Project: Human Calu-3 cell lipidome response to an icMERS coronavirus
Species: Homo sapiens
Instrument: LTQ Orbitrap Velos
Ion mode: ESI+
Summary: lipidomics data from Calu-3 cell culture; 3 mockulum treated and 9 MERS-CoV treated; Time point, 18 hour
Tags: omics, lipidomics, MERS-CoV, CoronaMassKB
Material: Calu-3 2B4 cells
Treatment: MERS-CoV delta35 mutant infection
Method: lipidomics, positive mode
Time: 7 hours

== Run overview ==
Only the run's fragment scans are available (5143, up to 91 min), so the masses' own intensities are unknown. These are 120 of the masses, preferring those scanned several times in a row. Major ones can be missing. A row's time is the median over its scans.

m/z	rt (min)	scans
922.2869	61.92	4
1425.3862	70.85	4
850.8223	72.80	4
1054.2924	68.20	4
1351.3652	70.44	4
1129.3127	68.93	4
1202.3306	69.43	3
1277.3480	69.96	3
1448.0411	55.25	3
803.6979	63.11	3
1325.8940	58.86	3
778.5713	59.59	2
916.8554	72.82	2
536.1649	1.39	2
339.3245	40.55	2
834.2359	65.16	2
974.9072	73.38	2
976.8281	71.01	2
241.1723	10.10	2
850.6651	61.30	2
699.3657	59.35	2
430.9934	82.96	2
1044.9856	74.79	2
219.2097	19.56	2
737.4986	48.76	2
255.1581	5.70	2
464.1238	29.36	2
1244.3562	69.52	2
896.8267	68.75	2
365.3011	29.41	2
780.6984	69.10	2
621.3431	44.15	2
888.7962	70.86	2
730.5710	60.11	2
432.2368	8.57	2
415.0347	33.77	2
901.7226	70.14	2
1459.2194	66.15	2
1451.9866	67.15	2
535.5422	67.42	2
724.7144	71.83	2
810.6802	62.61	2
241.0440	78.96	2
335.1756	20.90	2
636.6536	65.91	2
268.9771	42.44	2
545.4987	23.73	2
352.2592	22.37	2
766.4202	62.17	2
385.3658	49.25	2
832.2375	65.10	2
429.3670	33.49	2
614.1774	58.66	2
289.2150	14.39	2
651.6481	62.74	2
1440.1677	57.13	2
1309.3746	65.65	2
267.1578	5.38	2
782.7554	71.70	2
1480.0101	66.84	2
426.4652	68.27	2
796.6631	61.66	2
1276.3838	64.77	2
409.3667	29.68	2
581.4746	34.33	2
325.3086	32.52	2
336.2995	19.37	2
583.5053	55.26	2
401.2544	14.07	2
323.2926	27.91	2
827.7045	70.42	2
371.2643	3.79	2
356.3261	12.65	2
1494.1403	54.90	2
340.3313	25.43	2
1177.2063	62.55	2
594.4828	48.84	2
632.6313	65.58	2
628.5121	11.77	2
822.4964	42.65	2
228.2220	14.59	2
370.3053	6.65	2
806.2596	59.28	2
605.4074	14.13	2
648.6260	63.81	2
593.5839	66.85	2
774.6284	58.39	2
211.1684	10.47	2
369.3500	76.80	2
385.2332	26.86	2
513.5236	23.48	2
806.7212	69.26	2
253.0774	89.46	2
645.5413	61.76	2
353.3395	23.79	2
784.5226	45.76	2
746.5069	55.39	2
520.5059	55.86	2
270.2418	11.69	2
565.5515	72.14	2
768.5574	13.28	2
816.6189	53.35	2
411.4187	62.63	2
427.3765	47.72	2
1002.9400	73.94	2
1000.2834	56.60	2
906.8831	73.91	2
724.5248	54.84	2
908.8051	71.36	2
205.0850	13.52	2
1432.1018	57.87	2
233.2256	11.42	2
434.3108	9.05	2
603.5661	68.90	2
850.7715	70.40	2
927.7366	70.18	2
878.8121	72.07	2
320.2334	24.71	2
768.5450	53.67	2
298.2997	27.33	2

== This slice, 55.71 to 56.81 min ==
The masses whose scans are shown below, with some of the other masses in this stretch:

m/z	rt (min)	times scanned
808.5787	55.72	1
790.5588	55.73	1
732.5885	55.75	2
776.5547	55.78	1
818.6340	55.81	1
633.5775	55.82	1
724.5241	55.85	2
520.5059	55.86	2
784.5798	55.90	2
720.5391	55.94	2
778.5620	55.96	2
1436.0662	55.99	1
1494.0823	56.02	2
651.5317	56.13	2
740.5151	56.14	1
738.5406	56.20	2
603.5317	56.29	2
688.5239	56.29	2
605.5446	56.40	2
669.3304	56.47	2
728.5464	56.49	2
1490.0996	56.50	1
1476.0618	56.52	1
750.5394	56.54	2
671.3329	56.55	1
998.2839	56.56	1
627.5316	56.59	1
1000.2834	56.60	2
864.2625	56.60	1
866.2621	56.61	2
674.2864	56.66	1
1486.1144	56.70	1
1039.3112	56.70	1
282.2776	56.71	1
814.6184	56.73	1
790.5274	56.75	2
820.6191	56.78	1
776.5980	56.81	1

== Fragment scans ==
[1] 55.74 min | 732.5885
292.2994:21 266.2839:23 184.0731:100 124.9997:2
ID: Probably PC O-33:1, C41H82NO7P, as [M+H]+.

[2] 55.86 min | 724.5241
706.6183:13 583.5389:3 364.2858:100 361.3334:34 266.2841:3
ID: Probably PE 36:3, C41H76NO8P, as [M+H-H2O]+. A better scan would help confirm this.

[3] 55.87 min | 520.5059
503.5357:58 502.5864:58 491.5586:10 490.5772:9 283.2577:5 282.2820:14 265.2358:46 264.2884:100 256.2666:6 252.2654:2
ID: Ion formula C34H66NO2+; adduct and structure open. A better scan would help confirm this. Some main peaks are unassigned, so the spectrum may be mixed.

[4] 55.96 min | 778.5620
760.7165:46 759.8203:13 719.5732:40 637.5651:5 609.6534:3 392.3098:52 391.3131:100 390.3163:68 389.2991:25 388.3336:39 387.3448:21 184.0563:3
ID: Ion formula C45H79NO7P+; adduct and structure open. What was isolated is the M+2 isotope of that ion.

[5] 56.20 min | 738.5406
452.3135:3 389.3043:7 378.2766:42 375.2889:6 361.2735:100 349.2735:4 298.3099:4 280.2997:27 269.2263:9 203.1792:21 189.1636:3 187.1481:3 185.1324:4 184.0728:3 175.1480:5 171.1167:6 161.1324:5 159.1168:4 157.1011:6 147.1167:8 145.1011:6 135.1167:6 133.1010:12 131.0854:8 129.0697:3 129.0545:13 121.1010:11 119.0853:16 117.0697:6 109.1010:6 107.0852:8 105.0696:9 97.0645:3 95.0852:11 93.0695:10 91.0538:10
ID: Ion formula C42H77NO7P+; adduct and structure open. Class: Glycerophospholipids.

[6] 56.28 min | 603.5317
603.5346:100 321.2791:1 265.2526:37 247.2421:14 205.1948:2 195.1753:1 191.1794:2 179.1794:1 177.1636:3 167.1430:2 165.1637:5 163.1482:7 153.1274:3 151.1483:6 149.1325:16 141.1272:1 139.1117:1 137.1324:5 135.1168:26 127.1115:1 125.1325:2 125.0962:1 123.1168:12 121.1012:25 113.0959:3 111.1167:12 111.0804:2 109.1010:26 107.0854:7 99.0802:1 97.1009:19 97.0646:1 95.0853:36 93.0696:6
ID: C39H71O4+; most likely C39H72O5 as [M+H-H2O]+. No structure assigned. Class: Glycerolipids.

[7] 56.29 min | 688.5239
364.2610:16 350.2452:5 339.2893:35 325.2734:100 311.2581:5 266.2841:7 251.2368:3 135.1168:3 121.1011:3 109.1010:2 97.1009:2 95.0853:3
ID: C38H75NO7P+; most likely C38H74NO7P as [M+H]+. No structure assigned. Class: Glycerophospholipids.

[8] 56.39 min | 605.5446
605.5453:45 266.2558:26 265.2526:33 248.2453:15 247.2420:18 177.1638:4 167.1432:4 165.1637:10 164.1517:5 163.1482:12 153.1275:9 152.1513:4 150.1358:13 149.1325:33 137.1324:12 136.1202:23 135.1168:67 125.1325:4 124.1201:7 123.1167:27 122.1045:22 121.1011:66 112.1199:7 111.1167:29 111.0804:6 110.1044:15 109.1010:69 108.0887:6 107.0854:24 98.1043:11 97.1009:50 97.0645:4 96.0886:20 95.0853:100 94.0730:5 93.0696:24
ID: C39H73O4+; most likely C39H74O5 as [M+H-H2O]+. No structure assigned.

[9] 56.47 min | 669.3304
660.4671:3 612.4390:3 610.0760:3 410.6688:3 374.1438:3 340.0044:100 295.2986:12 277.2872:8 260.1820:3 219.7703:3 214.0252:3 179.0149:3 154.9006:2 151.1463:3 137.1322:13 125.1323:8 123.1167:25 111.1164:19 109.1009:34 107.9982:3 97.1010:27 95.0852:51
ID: Fragments with one fitting formula: 123.1167 C9H15+, 111.1164 C8H15+, 109.1009 C8H13+, 97.1010 C7H13+, 95.0852 C7H11+.

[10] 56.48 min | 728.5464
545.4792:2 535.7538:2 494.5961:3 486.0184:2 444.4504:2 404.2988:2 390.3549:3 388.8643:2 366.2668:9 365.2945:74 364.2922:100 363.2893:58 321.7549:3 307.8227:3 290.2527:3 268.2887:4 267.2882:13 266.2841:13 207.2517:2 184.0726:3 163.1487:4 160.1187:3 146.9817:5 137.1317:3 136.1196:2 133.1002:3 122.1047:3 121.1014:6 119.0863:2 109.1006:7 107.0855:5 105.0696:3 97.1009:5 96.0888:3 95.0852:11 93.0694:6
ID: Fragments with one fitting formula: 121.1014 C9H13+, 109.1006 C8H13+, 97.1009 C7H13+, 95.0852 C7H11+, 93.0694 C7H9+.

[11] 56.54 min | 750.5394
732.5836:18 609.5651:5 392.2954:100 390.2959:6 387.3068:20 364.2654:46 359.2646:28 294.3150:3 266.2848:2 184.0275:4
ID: Ion formula probably C43H77NO7P+.

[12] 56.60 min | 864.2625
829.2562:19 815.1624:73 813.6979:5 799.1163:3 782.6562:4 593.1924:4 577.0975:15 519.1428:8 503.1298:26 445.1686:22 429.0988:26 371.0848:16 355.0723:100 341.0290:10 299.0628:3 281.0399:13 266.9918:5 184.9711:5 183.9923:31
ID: Likely siloxane background ion. A better scan would help confirm this.

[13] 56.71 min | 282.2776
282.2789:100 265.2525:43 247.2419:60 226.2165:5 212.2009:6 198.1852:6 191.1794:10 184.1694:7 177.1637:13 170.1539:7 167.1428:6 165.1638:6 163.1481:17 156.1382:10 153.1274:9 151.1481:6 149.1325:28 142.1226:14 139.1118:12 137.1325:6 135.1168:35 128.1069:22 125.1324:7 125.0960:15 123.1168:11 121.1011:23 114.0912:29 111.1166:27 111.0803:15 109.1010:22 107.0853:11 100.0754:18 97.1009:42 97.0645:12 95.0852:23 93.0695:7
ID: Lipid FA 18:1 amide (C18H35NO, [M+H]+), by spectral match. The chain is known only by its carbons and double bonds.

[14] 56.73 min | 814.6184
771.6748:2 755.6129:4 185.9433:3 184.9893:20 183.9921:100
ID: Ion formula probably C46H87NO8P+. What was isolated is the M+2 isotope of that ion.

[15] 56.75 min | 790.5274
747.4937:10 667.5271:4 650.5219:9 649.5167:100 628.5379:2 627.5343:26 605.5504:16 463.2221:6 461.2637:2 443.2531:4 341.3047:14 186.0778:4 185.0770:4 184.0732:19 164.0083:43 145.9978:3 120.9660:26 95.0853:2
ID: C43H78NNaO8P+; most likely C43H78NO8P as [M+Na]+. No structure assigned. Class: Glycerophospholipids.

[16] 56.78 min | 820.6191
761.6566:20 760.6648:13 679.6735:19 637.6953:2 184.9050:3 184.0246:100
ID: Ion formula probably C48H87NO7P+. A better scan would help confirm this.

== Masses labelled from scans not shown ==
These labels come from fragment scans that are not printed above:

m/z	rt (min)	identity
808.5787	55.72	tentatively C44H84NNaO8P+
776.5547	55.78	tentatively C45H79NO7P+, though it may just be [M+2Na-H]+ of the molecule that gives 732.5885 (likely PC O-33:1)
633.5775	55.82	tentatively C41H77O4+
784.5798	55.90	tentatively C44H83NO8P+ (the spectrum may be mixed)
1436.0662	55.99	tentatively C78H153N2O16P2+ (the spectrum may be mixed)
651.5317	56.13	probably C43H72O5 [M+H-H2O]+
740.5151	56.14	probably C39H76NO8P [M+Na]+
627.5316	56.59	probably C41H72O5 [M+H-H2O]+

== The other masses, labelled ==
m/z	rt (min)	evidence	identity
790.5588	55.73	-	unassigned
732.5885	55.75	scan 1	likely PC O-33:1, C41H82NO7P [M+H]+
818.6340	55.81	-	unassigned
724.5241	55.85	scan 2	likely PE 36:3, C41H76NO8P [M+H-H2O]+
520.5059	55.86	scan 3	probably C34H66NO2+ (the spectrum may be mixed)
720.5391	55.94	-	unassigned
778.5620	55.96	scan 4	perhaps an isotope peak of C45H79NO7P+
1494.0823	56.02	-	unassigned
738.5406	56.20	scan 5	C42H77NO7P+
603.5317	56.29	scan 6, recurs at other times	probably C39H72O5 [M+H-H2O]+ (perhaps background, or a peak's tail)
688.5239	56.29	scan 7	probably C38H74NO7P [M+H]+
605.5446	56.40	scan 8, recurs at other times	probably C39H74O5 [M+H-H2O]+ (perhaps background, or a peak's tail)
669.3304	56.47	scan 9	unassigned
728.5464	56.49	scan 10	unassigned
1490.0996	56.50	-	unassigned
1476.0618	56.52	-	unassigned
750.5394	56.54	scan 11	tentatively C43H77NO7P+
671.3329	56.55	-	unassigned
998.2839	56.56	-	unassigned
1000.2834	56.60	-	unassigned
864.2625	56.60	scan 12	probably a siloxane background ion
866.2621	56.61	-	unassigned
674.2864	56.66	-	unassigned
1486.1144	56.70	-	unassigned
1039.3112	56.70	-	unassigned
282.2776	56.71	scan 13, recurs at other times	putatively FA 18:1 amide, C18H35NO [M+H]+, usually a lab contaminant (perhaps background, or a peak's tail)
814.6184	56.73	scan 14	perhaps an isotope peak of C46H87NO8P+
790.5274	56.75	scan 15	probably C43H78NO8P [M+Na]+
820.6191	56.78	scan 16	tentatively C48H87NO7P+
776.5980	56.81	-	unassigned